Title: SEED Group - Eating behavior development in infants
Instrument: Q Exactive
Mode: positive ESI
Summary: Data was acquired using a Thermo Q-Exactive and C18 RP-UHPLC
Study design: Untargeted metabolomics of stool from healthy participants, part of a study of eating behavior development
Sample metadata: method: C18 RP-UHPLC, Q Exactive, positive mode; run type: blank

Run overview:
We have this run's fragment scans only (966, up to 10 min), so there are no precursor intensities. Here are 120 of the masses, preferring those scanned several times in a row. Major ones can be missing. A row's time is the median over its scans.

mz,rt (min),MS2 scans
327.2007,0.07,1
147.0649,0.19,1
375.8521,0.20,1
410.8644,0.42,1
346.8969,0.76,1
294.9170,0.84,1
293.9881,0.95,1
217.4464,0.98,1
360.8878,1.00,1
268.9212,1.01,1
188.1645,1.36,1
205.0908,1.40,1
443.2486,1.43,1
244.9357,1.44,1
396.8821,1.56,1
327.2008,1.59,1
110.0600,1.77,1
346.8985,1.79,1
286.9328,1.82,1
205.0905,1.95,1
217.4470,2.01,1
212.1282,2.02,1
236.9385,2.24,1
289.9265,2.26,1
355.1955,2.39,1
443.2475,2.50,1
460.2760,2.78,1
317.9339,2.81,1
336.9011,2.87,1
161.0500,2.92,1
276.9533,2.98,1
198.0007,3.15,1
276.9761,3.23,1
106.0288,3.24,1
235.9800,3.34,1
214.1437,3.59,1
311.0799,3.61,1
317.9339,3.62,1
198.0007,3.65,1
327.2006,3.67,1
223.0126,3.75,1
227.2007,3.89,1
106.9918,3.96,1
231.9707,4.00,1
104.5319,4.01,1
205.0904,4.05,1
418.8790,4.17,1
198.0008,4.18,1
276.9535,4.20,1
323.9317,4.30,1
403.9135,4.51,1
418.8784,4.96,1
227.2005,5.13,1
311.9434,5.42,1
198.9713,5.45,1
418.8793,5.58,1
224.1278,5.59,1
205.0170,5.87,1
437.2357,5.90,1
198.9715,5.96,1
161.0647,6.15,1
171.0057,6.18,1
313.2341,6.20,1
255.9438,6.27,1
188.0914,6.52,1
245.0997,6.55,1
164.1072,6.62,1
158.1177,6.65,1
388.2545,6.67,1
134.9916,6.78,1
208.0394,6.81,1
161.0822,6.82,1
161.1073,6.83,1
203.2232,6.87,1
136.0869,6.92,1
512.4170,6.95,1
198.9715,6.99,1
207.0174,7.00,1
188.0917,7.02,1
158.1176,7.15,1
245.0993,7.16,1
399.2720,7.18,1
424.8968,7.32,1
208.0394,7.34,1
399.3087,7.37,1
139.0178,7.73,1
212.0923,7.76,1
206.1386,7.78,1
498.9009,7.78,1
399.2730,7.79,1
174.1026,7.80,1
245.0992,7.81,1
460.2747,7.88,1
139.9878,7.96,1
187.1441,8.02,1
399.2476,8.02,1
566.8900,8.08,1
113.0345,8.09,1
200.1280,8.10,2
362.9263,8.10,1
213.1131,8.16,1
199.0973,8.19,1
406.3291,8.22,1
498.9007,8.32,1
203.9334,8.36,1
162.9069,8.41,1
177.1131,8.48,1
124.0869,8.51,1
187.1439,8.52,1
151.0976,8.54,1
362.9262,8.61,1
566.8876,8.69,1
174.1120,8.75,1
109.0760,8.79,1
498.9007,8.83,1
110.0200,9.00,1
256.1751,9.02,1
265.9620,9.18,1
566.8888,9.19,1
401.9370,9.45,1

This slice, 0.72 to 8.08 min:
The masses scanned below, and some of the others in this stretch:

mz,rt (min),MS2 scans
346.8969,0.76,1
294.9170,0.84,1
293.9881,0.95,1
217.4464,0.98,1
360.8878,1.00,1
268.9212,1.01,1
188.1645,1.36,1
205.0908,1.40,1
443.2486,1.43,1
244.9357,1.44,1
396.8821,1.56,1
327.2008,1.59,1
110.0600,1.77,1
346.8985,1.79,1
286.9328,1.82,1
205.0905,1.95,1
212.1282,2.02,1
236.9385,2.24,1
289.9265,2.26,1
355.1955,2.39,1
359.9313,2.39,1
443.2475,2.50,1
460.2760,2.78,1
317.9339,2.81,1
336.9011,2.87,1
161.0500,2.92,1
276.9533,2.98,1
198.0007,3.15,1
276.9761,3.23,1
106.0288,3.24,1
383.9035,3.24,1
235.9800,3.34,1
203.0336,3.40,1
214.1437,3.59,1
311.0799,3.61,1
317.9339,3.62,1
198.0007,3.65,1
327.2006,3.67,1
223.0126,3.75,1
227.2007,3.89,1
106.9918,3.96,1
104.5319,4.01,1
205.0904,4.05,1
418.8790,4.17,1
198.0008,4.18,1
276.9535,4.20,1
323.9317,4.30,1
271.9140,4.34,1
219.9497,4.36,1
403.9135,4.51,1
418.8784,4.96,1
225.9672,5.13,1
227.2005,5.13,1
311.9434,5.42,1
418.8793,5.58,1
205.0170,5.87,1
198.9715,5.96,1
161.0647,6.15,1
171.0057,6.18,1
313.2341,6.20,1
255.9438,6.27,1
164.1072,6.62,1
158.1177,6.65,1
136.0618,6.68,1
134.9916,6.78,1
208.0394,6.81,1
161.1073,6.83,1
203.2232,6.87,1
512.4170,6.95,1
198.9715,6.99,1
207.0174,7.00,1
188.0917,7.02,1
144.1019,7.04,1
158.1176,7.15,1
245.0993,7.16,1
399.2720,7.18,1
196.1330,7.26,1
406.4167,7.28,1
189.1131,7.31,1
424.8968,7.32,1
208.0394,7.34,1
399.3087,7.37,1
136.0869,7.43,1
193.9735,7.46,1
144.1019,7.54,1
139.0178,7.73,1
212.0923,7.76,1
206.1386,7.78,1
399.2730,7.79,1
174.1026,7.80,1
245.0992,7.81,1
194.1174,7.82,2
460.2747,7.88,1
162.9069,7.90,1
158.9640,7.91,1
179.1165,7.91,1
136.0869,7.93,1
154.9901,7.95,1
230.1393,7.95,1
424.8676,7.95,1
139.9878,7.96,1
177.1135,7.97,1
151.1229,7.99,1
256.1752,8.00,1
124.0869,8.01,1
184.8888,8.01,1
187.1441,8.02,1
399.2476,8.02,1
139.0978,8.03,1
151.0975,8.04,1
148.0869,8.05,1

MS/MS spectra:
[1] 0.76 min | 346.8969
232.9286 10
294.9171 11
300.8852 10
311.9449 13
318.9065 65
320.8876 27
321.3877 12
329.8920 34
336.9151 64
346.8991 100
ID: Reads as inorganic or metal-containing ion. Estimated probability 0.80.

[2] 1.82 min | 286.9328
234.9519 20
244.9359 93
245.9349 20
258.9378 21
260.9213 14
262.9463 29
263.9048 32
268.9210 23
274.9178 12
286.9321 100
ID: Reads as inorganic or metal-containing ion. Estimated probability 0.80.

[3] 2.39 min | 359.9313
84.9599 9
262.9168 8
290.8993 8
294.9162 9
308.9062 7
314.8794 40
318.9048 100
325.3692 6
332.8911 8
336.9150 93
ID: Reads as inorganic or metal-containing ion. Estimated probability 0.80.

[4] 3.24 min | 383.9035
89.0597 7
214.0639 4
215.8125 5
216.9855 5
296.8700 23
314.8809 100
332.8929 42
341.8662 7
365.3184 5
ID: Reads as inorganic or metal-containing ion. Estimated probability 0.80.

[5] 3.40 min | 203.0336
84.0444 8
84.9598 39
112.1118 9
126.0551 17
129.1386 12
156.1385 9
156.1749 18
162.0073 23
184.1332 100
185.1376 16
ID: Probably not a sample metabolite as such: calcium adduct ion, CaC5H11N2O4+. Estimated probability 0.55.

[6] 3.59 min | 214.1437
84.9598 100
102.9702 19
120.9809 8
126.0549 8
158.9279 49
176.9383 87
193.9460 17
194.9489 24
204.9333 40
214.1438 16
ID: The ion is C11H20NO3+. A better scan would help confirm this. Some main peaks are unassigned, so the spectrum may be mixed.

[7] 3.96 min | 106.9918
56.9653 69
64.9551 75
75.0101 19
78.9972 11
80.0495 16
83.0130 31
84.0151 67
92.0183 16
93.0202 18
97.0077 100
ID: Probably not a sample metabolite as such: calcium adduct ion, CaC3H3N2+. Estimated probability 0.55.

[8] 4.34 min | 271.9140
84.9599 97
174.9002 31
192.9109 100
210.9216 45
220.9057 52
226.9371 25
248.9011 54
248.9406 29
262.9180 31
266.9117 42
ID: Reads as inorganic or metal-containing ion. Estimated probability 0.65.

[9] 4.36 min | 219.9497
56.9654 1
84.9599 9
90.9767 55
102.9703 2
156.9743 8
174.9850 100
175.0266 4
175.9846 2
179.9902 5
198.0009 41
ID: Reads as inorganic or metal-containing ion. Estimated probability 0.80.

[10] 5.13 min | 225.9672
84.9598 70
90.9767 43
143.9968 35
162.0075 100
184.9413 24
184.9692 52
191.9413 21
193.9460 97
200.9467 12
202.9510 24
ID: Reads as inorganic or metal-containing ion. Estimated probability 0.80.

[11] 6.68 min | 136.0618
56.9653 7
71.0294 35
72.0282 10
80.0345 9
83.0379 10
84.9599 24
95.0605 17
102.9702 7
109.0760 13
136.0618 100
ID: Ion formula probably C5H6N5+. This spectrum alone may not be enough to confirm it.

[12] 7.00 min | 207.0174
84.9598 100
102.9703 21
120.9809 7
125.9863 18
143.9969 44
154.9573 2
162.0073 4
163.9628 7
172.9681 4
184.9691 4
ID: Reads as inorganic or metal-containing ion. Estimated probability 0.80.

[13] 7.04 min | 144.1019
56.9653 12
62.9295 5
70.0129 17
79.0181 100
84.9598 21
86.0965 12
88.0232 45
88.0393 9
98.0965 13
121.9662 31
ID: The ion is C7H14NO2+. Some main peaks are unassigned, so the spectrum may be mixed.

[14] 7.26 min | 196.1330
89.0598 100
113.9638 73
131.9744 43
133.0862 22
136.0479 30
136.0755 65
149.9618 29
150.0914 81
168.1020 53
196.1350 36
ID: The ion is C11H18NO2+. Estimated probability 0.99.
Annotated peaks:
- 196.1350 precursor
- 168.1020 C9H14NO2+ (loss of C2H4)
- 150.0914 C9H12NO+ (loss of C2H6O)
- 136.0755 C8H10NO+ (loss of C3H8O)

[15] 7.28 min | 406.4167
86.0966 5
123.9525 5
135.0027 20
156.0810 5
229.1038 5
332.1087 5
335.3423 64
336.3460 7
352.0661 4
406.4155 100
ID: The ion is C26H52N3+. Estimated probability 0.96.
Annotated peaks:
- 406.4155 precursor
- 335.3423 C22H43N2+ (loss of C4H9N)
- 86.0966 C5H12N+

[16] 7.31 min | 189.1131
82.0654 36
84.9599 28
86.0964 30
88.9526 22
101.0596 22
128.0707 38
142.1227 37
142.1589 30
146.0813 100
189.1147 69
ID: Ion formula probably C10H13N4+. This ion alone may not settle the call.

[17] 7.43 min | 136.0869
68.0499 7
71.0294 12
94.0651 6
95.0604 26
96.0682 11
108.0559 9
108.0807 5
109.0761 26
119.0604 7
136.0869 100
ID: The ion is C7H10N3+. Estimated probability 1.00.
Annotated peaks:
- 136.0869 precursor
- 119.0604 C7H7N2+ (loss of NH3)
- 109.0761 C6H9N2+ (loss of HCN)
- 108.0559 C5H6N3+ (loss of C2H4)
- 95.0604 C5H7N2+ (loss of C2H3N)
- 94.0651 C6H8N+ (loss of CH2N2)
- 68.0499 C4H6N+ (loss of C3H4N2)

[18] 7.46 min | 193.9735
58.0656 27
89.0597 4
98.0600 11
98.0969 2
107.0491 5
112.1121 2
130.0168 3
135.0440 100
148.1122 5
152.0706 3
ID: Unknown.

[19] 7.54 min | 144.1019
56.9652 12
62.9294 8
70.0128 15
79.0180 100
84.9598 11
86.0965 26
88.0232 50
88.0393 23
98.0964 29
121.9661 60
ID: The ion is C7H14NO2+. Estimated probability 0.95.
Annotated peaks:
- 98.0964 C6H12N+ (loss of CH2O2)
- 88.0393 C3H6NO2+ (loss of C4H8)
- 86.0965 C5H12N+ (loss of C2H2O2)
- 79.0180 C5H3O+

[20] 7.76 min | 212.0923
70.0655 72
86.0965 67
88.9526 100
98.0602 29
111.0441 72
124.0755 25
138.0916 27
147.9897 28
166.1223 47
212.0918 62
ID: Losses from the precursor: C2H2O3 to 138.0916. Fragments with one fitting formula: 138.0916 C8H12NO+, 111.0441 C6H7O2+, 98.0602 C5H8NO+, 86.0965 C5H12N+, 70.0655 C4H8N+.

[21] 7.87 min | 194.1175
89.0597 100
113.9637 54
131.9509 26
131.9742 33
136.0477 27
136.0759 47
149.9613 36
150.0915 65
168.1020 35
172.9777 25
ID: C11H16NO2+; most likely C11H15NO2 as [M+H]+. No structure assigned. Some main peaks are unassigned, so the spectrum may be mixed.

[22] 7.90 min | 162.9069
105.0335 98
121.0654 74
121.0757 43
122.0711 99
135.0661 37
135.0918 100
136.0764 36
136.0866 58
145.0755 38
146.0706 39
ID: Unassigned.

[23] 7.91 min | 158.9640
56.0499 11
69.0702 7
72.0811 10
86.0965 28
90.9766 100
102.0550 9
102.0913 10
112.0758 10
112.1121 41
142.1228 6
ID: Reads as salt cluster ion. A better scan would help confirm this. Estimated probability 0.78.

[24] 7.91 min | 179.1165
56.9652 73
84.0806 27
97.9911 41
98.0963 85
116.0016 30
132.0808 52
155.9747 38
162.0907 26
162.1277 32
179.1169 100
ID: Losses from the precursor: NH3 to 162.0907. Fragments with one fitting formula: 132.0808 C9H10N+, 98.0963 C6H12N+, 84.0806 C5H10N+.

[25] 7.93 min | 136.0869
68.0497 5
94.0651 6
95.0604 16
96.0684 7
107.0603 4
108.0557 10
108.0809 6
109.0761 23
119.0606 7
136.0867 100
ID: The ion is C7H10N3+. Estimated probability 1.00.
Annotated peaks:
- 136.0867 precursor
- 119.0606 C7H7N2+ (loss of NH3)
- 109.0761 C6H9N2+ (loss of HCN)
- 108.0557 C5H6N3+ (loss of C2H4)
- 107.0603 C6H7N2+ (loss of CH3N)
- 95.0604 C5H7N2+ (loss of C2H3N)
- 94.0651 C6H8N+ (loss of CH2N2)
- 68.0497 C4H6N+ (loss of C3H4N2)

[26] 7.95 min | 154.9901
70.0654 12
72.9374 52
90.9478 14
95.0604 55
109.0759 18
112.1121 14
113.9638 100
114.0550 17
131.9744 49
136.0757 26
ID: Probably not a sample metabolite as such: iron adduct ion, FeC4H7N2O+. Estimated probability 0.95.

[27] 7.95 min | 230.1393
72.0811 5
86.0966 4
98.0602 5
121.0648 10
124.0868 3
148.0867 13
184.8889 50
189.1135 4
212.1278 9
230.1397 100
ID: Ion formula probably C11H20NO4+. This spectrum alone may not be enough to confirm it.

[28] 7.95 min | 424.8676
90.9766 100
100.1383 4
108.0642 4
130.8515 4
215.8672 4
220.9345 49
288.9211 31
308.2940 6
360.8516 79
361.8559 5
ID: Reads as inorganic or metal-containing ion. Estimated probability 0.80.

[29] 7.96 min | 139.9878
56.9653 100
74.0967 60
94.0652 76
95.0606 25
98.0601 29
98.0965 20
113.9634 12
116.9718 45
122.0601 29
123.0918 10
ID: Reads as inorganic or metal-containing ion. A better scan would help confirm this. Estimated probability 0.78.

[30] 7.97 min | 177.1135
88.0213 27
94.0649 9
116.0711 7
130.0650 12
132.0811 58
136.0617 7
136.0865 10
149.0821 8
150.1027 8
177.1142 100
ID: The ion is C9H13N4+.

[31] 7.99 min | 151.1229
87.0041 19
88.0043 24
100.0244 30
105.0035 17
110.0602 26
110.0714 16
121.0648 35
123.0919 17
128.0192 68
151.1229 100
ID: Ion formula probably C9H15N2+.

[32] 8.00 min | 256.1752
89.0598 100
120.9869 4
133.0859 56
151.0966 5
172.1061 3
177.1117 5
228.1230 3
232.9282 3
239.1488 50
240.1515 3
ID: Likely pentaethylene glycol, OCCOCCOCCOCCOCCO or a close isomer (C10H22O6, [M+NH4]+). Estimated probability 0.74. Likely class: Organooxygen compounds.
Annotated peaks:
- 239.1488 C10H23O6+ (loss of NH3)
- 177.1117 C8H17O4+
- 151.0966 C6H15O4+
- 133.0859 C6H13O3+
- 89.0598 C4H9O2+
Ranked candidates for C10H22O6 [M+NH4]+:
- pentaethylene glycol, OCCOCCOCCOCCOCCO: 0.45
- other: 0.55

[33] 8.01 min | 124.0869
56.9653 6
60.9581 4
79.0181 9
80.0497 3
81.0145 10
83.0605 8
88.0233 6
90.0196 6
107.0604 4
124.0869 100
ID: The ion is C6H10N3+.

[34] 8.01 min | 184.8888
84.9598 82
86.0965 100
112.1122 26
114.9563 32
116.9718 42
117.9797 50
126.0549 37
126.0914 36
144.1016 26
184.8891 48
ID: Unknown.

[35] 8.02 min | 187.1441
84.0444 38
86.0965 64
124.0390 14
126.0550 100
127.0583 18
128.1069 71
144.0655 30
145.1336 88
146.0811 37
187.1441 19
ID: C9H19N2O2+; most likely C9H18N2O2 as [M+H]+. No structure assigned. Estimated probability 0.95.
Annotated peaks:
- 187.1441 precursor
- 145.1336 C7H17N2O+ (loss of C2H2O)
- 128.1069 C7H14NO+ (loss of C2H5NO)
- 86.0965 C5H12N+
- 84.0444 C4H6NO+
Ranked candidates for C9H18N2O2 [M+H]+:
- N-(5-acetamidopentyl)acetamide, CC(=O)NCCCCCNC(C)=O: 0.23
- other: 0.77

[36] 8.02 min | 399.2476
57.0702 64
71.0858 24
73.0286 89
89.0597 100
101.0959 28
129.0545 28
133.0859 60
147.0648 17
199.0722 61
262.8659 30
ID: Likely Tri(butoxyethyl)phosphate, CCCCOCCOP(=O)(OCCOCCCC)OCCOCCCC (C18H39O7P, [M+H]+). Estimated probability 0.71.
Annotated peaks:
- 199.0722 C6H16O5P+
- 147.0648 C6H11O4+
- 133.0859 C6H13O3+
- 129.0545 C6H9O3+
- 101.0959 C6H13O+ (*CCOCCCC)
- 89.0597 C4H9O2+
- 73.0286 C3H5O2+
- 71.0858 C5H11+
- 57.0702 C4H9+ (*CCCC)
Ranked candidates for C18H39O7P [M+H]+:
- Tri(butoxyethyl)phosphate, CCCCOCCOP(=O)(OCCOCCCC)OCCOCCCC: 0.71
- other: 0.29

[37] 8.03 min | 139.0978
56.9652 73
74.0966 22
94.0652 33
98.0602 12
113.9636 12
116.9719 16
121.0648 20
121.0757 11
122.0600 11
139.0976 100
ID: C6H11N4+; most likely C6H10N4 as [M+H]+. No structure assigned.

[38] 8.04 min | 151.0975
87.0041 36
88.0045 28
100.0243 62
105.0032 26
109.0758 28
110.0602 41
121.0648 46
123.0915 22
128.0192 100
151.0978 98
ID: Ion formula probably C7H11N4+.

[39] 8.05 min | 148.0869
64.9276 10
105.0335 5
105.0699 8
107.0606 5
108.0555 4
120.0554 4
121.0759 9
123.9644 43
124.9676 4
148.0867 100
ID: Ion formula probably C8H10N3+.

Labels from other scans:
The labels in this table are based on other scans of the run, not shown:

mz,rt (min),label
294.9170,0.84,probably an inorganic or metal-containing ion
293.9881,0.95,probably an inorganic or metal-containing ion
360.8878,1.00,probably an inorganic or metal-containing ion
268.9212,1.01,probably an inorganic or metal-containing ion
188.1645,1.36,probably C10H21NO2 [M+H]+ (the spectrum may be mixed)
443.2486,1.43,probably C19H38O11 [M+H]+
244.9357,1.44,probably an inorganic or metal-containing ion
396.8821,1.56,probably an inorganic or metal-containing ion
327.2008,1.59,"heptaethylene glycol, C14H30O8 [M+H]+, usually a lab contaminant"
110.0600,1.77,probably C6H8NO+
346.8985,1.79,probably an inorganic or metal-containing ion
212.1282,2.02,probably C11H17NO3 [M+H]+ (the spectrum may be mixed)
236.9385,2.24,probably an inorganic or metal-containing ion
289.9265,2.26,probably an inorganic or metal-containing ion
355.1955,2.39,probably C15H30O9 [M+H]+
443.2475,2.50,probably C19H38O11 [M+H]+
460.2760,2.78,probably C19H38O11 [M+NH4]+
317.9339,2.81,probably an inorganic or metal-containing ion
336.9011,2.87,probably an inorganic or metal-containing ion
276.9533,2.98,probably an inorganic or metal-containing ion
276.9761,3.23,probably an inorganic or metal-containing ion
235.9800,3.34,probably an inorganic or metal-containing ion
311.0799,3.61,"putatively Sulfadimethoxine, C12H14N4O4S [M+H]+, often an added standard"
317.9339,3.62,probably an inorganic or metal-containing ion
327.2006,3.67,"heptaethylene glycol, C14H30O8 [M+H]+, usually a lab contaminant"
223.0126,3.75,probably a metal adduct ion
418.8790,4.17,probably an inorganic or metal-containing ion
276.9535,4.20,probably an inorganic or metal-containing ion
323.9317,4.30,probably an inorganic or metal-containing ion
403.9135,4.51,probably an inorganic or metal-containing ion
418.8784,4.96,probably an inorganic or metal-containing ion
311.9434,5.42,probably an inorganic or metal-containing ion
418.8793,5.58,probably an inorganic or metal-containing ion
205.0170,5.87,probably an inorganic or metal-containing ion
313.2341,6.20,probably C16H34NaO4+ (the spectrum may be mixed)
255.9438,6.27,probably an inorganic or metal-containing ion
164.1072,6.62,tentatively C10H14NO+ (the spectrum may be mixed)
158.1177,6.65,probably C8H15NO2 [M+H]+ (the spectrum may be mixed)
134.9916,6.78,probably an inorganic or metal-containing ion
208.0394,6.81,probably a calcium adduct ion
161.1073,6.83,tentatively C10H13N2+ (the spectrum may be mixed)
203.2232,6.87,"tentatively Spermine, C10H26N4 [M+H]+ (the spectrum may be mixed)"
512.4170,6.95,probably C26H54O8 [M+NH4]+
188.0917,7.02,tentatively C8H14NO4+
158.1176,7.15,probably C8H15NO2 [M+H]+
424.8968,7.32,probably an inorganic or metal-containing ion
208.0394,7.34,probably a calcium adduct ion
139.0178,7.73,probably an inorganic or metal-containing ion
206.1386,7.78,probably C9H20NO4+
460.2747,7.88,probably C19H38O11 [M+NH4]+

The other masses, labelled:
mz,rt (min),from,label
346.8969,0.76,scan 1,probably an inorganic or metal-containing ion
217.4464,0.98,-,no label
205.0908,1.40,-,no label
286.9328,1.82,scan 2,probably an inorganic or metal-containing ion
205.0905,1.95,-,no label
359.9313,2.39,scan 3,probably an inorganic or metal-containing ion
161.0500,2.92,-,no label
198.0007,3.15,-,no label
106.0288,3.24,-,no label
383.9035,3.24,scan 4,probably an inorganic or metal-containing ion
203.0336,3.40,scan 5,probably a calcium adduct ion
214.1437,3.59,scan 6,probably C11H20NO3+ (the spectrum may be mixed)
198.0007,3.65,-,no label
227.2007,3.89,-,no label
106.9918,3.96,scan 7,probably a calcium adduct ion
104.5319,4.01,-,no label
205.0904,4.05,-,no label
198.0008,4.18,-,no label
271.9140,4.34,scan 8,probably an inorganic or metal-containing ion
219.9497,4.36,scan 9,probably an inorganic or metal-containing ion
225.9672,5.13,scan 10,probably an inorganic or metal-containing ion
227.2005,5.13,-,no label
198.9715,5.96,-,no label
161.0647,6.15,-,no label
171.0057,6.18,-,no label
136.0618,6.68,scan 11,tentatively C5H6N5+
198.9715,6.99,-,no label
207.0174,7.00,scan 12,probably an inorganic or metal-containing ion
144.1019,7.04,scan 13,probably C7H14NO2+ (the spectrum may be mixed)
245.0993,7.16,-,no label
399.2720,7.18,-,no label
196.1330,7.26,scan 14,C11H18NO2+
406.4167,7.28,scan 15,C26H52N3+
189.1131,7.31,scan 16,tentatively C10H13N4+
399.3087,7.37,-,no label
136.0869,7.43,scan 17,C7H10N3+
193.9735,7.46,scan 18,no label
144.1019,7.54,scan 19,C7H14NO2+
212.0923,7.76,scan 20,no label
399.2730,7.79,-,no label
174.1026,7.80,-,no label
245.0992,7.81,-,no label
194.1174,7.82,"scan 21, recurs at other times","probably C11H15NO2 [M+H]+ (the spectrum may be mixed) (perhaps background, or a peak's tail)"
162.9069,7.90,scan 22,no label
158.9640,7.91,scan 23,probably a salt cluster ion
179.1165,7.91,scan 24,no label
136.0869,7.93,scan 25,C7H10N3+
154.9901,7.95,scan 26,probably an iron adduct ion
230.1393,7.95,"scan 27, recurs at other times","tentatively C11H20NO4+ (perhaps background, or a peak's tail)"
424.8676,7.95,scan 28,probably an inorganic or metal-containing ion
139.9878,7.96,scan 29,probably an inorganic or metal-containing ion
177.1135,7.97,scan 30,probably C9H13N4+
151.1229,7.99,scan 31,tentatively C9H15N2+
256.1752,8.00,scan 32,"likely pentaethylene glycol or an isomer, C10H22O6 [M+NH4]+, usually a lab contaminant"
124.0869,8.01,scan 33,probably C6H10N3+
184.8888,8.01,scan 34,no label
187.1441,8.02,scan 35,probably C9H18N2O2 [M+H]+
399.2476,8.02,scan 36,"likely Tri(butoxyethyl)phosphate, C18H39O7P [M+H]+, usually a lab contaminant"
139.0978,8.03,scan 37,probably C6H10N4 [M+H]+
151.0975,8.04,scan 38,tentatively C7H11N4+
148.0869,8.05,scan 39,tentatively C8H10N3+